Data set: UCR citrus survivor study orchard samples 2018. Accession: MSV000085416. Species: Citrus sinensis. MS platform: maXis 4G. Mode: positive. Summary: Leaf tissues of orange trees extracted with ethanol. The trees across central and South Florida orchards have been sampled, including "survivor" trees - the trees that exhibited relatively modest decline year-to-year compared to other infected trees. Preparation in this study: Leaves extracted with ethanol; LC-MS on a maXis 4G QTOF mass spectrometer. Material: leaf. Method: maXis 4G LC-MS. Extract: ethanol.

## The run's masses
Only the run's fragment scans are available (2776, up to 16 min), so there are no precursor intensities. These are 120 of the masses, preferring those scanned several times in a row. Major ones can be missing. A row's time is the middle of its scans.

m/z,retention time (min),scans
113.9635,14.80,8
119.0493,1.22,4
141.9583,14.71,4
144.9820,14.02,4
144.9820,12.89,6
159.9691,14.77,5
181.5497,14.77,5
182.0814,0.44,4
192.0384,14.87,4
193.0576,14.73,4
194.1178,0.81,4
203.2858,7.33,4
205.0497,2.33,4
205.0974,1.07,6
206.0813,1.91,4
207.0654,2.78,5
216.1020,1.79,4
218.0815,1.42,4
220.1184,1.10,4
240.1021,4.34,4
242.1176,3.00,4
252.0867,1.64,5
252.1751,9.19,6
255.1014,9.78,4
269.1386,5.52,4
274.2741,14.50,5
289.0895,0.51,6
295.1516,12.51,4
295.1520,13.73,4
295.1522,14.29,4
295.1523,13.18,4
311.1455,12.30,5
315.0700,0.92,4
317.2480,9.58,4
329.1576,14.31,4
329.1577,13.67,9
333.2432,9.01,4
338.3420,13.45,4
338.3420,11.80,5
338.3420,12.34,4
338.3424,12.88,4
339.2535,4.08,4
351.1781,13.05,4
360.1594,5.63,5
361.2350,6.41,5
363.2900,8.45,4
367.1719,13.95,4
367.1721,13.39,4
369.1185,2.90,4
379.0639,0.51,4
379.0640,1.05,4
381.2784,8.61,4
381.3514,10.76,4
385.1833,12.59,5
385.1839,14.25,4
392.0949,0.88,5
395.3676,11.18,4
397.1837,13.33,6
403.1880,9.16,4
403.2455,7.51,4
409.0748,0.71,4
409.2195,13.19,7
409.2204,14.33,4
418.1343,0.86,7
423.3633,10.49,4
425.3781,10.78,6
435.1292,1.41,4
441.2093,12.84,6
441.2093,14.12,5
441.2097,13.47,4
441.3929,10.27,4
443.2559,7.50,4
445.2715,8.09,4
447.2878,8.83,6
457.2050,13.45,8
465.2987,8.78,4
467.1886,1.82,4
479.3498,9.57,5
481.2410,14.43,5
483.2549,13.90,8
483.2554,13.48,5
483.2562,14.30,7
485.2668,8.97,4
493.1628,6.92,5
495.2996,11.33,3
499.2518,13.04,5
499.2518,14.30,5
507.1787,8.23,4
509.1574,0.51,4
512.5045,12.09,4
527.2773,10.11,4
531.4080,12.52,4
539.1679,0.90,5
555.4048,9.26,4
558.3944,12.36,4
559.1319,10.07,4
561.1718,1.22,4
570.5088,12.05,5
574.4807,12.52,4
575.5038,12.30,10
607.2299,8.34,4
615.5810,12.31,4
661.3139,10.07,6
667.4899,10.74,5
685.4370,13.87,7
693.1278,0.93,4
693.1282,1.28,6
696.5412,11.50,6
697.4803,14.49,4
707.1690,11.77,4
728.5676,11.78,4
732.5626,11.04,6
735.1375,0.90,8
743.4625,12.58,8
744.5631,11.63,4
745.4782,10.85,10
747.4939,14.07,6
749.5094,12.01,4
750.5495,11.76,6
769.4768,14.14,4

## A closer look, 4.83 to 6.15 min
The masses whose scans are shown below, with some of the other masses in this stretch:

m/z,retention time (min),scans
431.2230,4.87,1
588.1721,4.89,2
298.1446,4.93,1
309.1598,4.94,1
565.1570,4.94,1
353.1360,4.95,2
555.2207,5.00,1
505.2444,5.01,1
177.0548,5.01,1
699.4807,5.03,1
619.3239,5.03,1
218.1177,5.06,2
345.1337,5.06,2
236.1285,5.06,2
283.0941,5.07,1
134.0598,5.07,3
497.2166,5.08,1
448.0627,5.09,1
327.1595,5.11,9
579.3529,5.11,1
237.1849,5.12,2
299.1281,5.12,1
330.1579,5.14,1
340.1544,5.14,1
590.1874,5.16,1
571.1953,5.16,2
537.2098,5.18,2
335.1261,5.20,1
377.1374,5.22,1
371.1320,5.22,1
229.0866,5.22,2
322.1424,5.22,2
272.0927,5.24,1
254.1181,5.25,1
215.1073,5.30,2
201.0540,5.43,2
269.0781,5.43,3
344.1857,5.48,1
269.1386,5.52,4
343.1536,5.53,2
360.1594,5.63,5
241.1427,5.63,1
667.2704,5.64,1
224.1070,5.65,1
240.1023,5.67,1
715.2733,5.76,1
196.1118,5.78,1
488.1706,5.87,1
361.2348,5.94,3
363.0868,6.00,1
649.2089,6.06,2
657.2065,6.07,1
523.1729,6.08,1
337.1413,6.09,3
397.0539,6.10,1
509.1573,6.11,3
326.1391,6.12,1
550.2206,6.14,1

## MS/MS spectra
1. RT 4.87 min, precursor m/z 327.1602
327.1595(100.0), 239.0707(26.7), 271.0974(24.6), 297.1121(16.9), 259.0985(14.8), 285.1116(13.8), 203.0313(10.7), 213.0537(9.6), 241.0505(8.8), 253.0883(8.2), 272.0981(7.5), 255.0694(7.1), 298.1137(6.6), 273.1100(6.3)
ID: Likely formula C20H22O4 ([M+H]+, ion C20H23O4+).
Structure candidates for C20H22O4 [M+H]+, most likely first: Dentatin, C=CC(C)(C)c1c2c(c(OC)c3ccc(=O)oc13)C=CC(C)(C)O2, p=0.29; C=CC(C)(C)c1c(OC)c2c(c3ccc(=O)oc13)OC(C)(C)C=C2, p=0.17; other, p=0.54
Assigned peaks: 213.0537 C13H9O3+; 239.0707 C15H11O3+ (loss of C5H12O); 241.0505 C14H9O4+ (loss of C6H14); 271.0974 C16H15O4+ (loss of C4H8); 285.1116 C17H17O4+ (loss of C3H6); 297.1121 C18H17O4+ (loss of C2H6); 327.1595 C20H23O4+ precursor

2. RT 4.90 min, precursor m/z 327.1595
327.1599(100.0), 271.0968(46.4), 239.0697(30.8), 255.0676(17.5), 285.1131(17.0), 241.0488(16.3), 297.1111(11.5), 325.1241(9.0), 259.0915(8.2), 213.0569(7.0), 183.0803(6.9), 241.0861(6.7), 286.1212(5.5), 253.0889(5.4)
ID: Likely formula C20H22O4 ([M+H]+, ion C20H23O4+).
Structure candidates for C20H22O4 [M+H]+, most likely first: Dentatin, C=CC(C)(C)c1c2c(c(OC)c3ccc(=O)oc13)C=CC(C)(C)O2, p=0.29; C=CC(C)(C)c1c(OC)c2c(c3ccc(=O)oc13)OC(C)(C)C=C2, p=0.17; other, p=0.54
Assigned peaks: 183.0803 C13H11O+; 239.0697 C15H11O3+ (loss of C5H12O); 241.0488 C14H9O4+ (loss of C6H14); 241.0861 C15H13O3+ (loss of C5H10O); 271.0968 C16H15O4+ (loss of C4H8); 285.1131 C17H17O4+ (loss of C3H6); 297.1111 C18H17O4+ (loss of C2H6); 327.1599 C20H23O4+ precursor

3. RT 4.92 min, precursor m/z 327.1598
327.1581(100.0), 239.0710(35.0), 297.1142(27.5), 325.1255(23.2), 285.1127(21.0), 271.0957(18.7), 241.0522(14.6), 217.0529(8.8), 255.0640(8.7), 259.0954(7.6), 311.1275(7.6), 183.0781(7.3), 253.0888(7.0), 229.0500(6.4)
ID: Likely formula C20H22O4 ([M+H]+, ion C20H23O4+).
Structure candidates for C20H22O4 [M+H]+, most likely first: Dentatin, C=CC(C)(C)c1c2c(c(OC)c3ccc(=O)oc13)C=CC(C)(C)O2, p=0.28; C=CC(C)(C)c1c(OC)c2c(c3ccc(=O)oc13)OC(C)(C)C=C2, p=0.17; other, p=0.55
Assigned peaks: 229.0500 C13H9O4+ (loss of C7H14); 239.0710 C15H11O3+ (loss of C5H12O); 255.0640 C15H11O4+ (loss of C5H12); 259.0954 C15H15O4+ (loss of C5H8); 271.0957 C16H15O4+ (loss of C4H8); 285.1127 C17H17O4+ (loss of C3H6); 311.1275 C19H19O4+ (loss of CH4); 327.1581 C20H23O4+ precursor

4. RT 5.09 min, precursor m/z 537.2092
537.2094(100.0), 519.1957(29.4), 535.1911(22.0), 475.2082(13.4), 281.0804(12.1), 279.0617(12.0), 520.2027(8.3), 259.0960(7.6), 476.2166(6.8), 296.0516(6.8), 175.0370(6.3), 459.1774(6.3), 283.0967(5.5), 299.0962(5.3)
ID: Ion formula probably C28H34NaO9+.
Assigned peaks: 175.0370 C8H8NaO3+; 259.0960 C15H15O4+; 279.0617 C15H12NaO4+; 281.0804 C17H13O4+; 283.0967 C17H15O4+; 296.0516 C13H12O8+•; 475.2082 C27H32NaO6+ (loss of CH2O3); 476.2166 C27H33NaO6+•; 519.1957 C28H32NaO8+ (loss of H2O); 537.2094 C28H34NaO9+ precursor

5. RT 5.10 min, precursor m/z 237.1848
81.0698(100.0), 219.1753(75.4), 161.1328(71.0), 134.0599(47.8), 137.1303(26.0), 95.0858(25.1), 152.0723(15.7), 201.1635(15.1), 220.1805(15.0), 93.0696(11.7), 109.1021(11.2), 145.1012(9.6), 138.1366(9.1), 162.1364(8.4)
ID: The ion is C15H25O2+. Another ion of the same compound would help confirm this.
Assigned peaks: 81.0698 C6H9+; 93.0696 C7H9+; 95.0858 C7H11+; 161.1328 C12H17+ (loss of C3H8O2); 201.1635 C15H21+ (loss of 2 H2O)

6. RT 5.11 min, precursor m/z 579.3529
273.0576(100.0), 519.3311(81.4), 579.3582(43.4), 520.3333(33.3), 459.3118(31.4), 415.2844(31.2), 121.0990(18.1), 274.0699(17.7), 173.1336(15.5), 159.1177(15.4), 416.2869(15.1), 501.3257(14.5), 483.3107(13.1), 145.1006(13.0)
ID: Losses from the precursor: C2H4O2 to 519.3311. Small ions: 145.1006 C11H13+.

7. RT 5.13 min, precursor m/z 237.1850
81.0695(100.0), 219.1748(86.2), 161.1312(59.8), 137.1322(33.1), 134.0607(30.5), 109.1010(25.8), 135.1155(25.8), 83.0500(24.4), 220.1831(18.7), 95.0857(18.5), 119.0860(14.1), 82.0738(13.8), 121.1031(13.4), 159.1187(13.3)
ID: Likely formula C15H24O2 ([M+H]+, ion C15H25O2+).
Assigned peaks: 81.0695 C6H9+; 95.0857 C7H11+; 109.1010 C8H13+; 119.0860 C9H11+; 137.1322 C10H17+; 219.1748 C15H23O+ (loss of H2O); 220.1831 C15H24O+•

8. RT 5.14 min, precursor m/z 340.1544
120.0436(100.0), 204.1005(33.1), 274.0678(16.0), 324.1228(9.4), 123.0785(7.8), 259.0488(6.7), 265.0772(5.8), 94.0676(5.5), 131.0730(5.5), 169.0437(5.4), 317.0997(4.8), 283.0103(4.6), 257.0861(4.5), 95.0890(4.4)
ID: Likely formula C20H21NO4 ([M+H]+, ion C20H22NO4+).
Assigned peaks: 120.0436 C7H6NO+; 324.1228 C19H18NO4+ (loss of CH4)

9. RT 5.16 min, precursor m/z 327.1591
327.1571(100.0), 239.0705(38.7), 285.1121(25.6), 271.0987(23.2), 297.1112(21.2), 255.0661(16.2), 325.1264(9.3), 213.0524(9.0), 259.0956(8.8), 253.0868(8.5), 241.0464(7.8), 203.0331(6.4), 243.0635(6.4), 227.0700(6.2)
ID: Likely formula C20H22O4 ([M+H]+, ion C20H23O4+).
Structure candidates for C20H22O4 [M+H]+, most likely first: Dentatin, C=CC(C)(C)c1c2c(c(OC)c3ccc(=O)oc13)C=CC(C)(C)O2, p=0.29; C=CC(C)(C)c1c(OC)c2c(c3ccc(=O)oc13)OC(C)(C)C=C2, p=0.17; other, p=0.54
Assigned peaks: 203.0331 C11H7O4+; 227.0700 C14H11O3+; 239.0705 C15H11O3+ (loss of C5H12O); 253.0868 C16H13O3+ (loss of C4H10O); 255.0661 C15H11O4+ (loss of C5H12); 259.0956 C15H15O4+ (loss of C5H8); 285.1121 C17H17O4+ (loss of C3H6); 297.1112 C18H17O4+ (loss of C2H6); 327.1571 C20H23O4+ precursor

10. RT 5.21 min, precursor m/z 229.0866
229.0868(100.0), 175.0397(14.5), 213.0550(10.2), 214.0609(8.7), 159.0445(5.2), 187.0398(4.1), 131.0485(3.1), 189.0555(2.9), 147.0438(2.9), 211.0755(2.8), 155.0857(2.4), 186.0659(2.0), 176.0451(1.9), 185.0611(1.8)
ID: Likely formula C14H12O3 ([M+H]+, ion C14H13O3+).
Structure candidates for C14H12O3 [M+H]+, most likely first: Seselin, CC1(C)C=Cc2c(ccc3ccc(=O)oc23)O1, p=0.19; Xanthyletin, CC1(C)C=Cc2cc3ccc(=O)oc3cc2O1, p=0.11; other, p=0.70
Assigned peaks: 131.0485 C9H7O+ (loss of C5H6O2); 147.0438 C9H7O2+ (loss of C5H6O); 155.0857 C12H11+ (loss of C2H2O3); 159.0445 C10H7O2+ (loss of C4H6O); 175.0397 C10H7O3+ (loss of C4H6); 211.0755 C14H11O2+ (loss of H2O); 213.0550 C13H9O3+ (loss of CH4); 229.0868 C14H13O3+ precursor

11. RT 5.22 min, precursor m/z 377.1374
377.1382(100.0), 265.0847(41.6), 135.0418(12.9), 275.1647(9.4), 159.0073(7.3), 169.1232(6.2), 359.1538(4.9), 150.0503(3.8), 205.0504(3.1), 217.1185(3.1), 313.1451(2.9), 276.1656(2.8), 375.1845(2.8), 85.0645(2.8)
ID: Ion formula probably C18H22ClN4O3+.
Structure candidates for C18H21ClN4O3 [M+H]+, most likely first: COc1cc(Cl)c(C)cc1Nc1ccc(NC(=O)C2CCOCC2)nn1, p=0.14; other, p=0.86
Assigned peaks: 85.0645 C5H9O+; 135.0418 C6H5N3O+•; 265.0847 C12H14ClN4O+; 377.1382 C18H22ClN4O3+ precursor

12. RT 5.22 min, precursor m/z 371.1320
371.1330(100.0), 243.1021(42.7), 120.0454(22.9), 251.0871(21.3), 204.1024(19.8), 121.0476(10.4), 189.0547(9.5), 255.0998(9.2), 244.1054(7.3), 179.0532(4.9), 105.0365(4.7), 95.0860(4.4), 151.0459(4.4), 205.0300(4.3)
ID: Small ions: 95.0860 C7H11+.

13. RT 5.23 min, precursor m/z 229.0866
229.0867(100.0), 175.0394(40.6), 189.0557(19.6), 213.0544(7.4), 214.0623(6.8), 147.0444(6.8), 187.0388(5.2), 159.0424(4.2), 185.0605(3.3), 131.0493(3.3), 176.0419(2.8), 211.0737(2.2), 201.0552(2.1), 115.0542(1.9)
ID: Likely formula C14H12O3 ([M+H]+, ion C14H13O3+).
Structure candidates for C14H12O3 [M+H]+, most likely first: Seselin, CC1(C)C=Cc2c(ccc3ccc(=O)oc23)O1, p=0.19; Xanthyletin, CC1(C)C=Cc2cc3ccc(=O)oc3cc2O1, p=0.11; other, p=0.70
Assigned peaks: 115.0542 C9H7+; 131.0493 C9H7O+ (loss of C5H6O2); 147.0444 C9H7O2+ (loss of C5H6O); 175.0394 C10H7O3+ (loss of C4H6); 187.0388 C11H7O3+ (loss of C3H6); 201.0552 C12H9O3+ (loss of C2H4); 213.0544 C13H9O3+ (loss of CH4); 214.0623 C13H10O3+•; 229.0867 C14H13O3+ precursor

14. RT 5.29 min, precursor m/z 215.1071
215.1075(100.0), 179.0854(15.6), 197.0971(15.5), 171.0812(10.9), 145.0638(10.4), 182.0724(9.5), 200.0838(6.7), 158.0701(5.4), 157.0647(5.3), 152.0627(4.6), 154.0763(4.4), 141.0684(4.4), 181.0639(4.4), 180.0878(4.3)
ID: The ion is C14H15O2+.
Assigned peaks: 145.0638 C10H9O+ (loss of C4H6O); 152.0627 C12H8+•; 157.0647 C11H9O+ (loss of C3H6O); 171.0812 C12H11O+ (loss of C2H4O); 179.0854 C14H11+ (loss of 2 H2O); 181.0639 C13H9O+; 182.0724 C13H10O+•; 200.0838 C13H12O2+•; 215.1075 C14H15O2+ precursor

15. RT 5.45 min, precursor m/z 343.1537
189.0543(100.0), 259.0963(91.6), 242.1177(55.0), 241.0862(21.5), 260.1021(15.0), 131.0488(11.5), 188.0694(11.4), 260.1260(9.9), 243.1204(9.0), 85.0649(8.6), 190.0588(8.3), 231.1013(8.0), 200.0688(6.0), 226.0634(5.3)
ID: The ion is C20H23O5+. Class: Coumarins and derivatives.
Assigned peaks: 85.0649 C5H9O+; 131.0488 C9H7O+; 189.0543 C11H9O3+; 231.1013 C14H15O3+; 241.0862 C15H13O3+; 259.0963 C15H15O4+ (loss of C5H8O)

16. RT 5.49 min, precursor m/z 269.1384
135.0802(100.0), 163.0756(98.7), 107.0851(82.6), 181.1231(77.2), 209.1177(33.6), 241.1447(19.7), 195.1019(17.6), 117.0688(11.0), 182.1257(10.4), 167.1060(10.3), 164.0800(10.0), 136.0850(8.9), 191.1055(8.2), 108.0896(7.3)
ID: The ion is C14H21O5+.
Assigned peaks: 107.0851 C8H11+; 117.0688 C9H9+; 135.0802 C9H11O+; 163.0756 C10H11O2+; 167.1060 C10H15O2+; 191.1055 C12H15O2+ (loss of C2H6O3); 195.1019 C11H15O3+ (loss of C3H6O2); 209.1177 C12H17O3+ (loss of C2H4O2)

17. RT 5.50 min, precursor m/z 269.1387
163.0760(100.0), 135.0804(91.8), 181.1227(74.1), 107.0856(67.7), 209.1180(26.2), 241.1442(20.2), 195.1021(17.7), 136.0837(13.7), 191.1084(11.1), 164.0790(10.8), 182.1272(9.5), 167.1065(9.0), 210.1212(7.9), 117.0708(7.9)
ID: The ion is C14H21O5+.
Assigned peaks: 107.0856 C8H11+; 135.0804 C9H11O+; 163.0760 C10H11O2+; 167.1065 C10H15O2+; 181.1227 C11H17O2+ (loss of C3H4O3); 195.1021 C11H15O3+ (loss of C3H6O2); 209.1180 C12H17O3+ (loss of C2H4O2); 241.1442 C13H21O4+ (loss of CO)

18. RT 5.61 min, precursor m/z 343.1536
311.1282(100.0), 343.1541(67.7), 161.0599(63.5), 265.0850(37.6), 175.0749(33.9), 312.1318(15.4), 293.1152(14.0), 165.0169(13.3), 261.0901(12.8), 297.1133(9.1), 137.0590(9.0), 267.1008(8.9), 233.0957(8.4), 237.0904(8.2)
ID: The ion is C20H23O5+.
Assigned peaks: 137.0590 C8H9O2+; 161.0599 C10H9O2+; 175.0749 C11H11O2+; 233.0957 C17H13O+; 237.0904 C16H13O2+; 261.0901 C18H13O2+; 265.0850 C17H13O3+; 267.1008 C17H15O3+ (loss of C3H8O2); 297.1133 C18H17O4+ (loss of C2H6O); 311.1282 C19H19O4+ (loss of CH4O); 343.1541 C20H23O5+ precursor

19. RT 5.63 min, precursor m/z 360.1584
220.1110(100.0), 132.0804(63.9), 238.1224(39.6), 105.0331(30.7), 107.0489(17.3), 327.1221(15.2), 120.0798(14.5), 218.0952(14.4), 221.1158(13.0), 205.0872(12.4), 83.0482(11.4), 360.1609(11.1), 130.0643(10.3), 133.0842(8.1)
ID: Likely formula C23H21NO3 ([M+H]+, ion C23H22NO3+).
Structure candidates for C23H21NO3 [M+H]+, most likely first: (2,3-diphenylmorpholin-2-yl) benzoate, O=C(OC1(c2ccccc2)OCCNC1c1ccccc1)c1ccccc1, p=0.18; other, p=0.82
Assigned peaks: 83.0482 C5H7O+; 105.0331 C7H5O+; 107.0489 C7H7O+; 120.0798 C8H10N+; 130.0643 C9H8N+; 132.0804 C9H10N+; 205.0872 C15H11N+•; 218.0952 C16H12N+; 220.1110 C16H14N+; 238.1224 C16H16NO+; 360.1609 C23H22NO3+ precursor

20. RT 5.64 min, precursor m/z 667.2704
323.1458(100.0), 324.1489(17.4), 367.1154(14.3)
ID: Candidate ion formulas, none certain: C31H43N2O14+ 0.18.

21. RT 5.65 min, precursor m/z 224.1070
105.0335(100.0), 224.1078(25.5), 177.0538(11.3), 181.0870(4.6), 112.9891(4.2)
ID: Ion formula probably C15H14NO+. The call may need more than this one scan.
Assigned peaks: 105.0335 C7H5O+; 224.1078 C15H14NO+ precursor

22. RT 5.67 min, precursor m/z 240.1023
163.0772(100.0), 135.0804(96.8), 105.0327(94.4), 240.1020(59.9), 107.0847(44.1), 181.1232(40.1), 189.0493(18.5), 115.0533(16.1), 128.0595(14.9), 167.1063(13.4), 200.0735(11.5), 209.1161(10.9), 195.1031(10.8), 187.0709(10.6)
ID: Small ions: 115.0533 C9H7+, 107.0847 C8H11+.

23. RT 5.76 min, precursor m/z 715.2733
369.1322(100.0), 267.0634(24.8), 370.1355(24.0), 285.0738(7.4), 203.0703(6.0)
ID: The ion is C38H44NaO12+. Class: Coumarins and derivatives.
Assigned peaks: 203.0703 C12H11O3+; 285.0738 C14H14NaO5+

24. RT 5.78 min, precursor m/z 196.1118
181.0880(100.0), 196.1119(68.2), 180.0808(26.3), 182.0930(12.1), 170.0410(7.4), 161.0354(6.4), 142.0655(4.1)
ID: Likely formula C14H13N ([M+H]+, ion C14H14N+).
Assigned peaks: 142.0655 C10H8N+ (loss of C4H6); 180.0808 C13H10N+ (loss of CH4); 181.0880 C13H11N+•; 196.1119 C14H14N+ precursor

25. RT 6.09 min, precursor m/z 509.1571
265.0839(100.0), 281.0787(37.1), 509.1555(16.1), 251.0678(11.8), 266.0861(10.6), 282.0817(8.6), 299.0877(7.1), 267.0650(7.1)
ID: Likely formula C29H26O7 ([M+Na]+, ion C29H26NaO7+).
Assigned peaks: 251.0678 C14H12NaO3+; 265.0839 C15H14NaO3+; 267.0650 C16H11O4+; 281.0787 C15H14NaO4+; 299.0877 C15H16NaO5+; 509.1555 C29H26NaO7+ precursor

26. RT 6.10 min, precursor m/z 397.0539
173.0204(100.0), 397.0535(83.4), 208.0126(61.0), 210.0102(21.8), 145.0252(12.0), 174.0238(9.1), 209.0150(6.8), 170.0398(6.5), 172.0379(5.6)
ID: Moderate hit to Fluopyram, O=C(NCCc1ncc(C(F)(F)F)cc1Cl)c1ccccc1C(F)(F)F; C16H11ClF6N2O as [M+H]+. The formula is firmer than the structure. Class: Benzenoids > Benzene and substituted derivatives.
Assigned peaks: 145.0252 C7H4F3+; 170.0398 C11H5FN+; 208.0126 C8H6ClF3N+; 397.0535 C16H12ClF6N2O+ precursor

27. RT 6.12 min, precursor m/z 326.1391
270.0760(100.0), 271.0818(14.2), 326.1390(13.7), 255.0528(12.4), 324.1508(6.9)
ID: The ion is C19H20NO4+.
Assigned peaks: 255.0528 C14H9NO4+•; 270.0760 C15H12NO4+ (loss of C4H8); 326.1390 C19H20NO4+ precursor

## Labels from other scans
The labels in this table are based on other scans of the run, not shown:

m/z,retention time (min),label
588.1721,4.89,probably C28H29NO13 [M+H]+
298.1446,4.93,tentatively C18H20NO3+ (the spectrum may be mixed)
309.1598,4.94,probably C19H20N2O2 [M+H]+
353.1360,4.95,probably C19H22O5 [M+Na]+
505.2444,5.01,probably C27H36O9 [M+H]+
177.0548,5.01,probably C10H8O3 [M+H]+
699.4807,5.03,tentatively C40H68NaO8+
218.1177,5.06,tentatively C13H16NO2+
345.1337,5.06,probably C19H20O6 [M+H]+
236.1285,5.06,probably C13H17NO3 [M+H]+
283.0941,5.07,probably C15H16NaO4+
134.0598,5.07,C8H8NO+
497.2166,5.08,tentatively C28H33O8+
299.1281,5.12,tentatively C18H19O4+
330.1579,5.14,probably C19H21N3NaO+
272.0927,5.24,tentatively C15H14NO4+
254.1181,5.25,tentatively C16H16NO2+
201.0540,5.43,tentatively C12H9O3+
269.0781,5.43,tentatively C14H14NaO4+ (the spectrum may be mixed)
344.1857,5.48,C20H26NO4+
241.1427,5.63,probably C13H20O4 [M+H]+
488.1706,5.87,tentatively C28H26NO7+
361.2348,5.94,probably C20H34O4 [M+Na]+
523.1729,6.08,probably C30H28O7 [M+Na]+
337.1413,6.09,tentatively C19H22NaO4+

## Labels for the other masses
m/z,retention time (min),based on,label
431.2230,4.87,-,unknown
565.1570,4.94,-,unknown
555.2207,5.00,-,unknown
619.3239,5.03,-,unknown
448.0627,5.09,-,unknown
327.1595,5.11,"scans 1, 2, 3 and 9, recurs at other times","probably C20H22O4 [M+H]+ (perhaps background, or a peak's tail)"
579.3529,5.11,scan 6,unknown
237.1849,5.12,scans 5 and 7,probably C15H24O2 [M+H]+
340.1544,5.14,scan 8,probably C20H21NO4 [M+H]+
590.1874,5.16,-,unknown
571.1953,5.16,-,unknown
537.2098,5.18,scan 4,tentatively C28H34NaO9+
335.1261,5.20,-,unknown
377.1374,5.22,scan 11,tentatively C18H22ClN4O3+
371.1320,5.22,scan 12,unknown
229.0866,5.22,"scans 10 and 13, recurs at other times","probably C14H12O3 [M+H]+ (perhaps background, or a peak's tail)"
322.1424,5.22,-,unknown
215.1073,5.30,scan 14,C14H15O2+
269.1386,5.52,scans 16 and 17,C14H21O5+
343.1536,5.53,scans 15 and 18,C20H23O5+
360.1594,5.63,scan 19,probably C23H21NO3 [M+H]+
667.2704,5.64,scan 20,unknown
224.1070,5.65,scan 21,tentatively C15H14NO+
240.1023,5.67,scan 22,unknown
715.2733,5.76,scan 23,C38H44NaO12+
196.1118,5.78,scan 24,probably C14H13N [M+H]+
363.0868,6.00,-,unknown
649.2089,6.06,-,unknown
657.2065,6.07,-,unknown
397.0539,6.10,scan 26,"tentatively Fluopyram or an isomer, C16H11ClF6N2O [M+H]+"
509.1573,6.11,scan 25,probably C29H26O7 [M+Na]+
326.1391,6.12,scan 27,C19H20NO4+
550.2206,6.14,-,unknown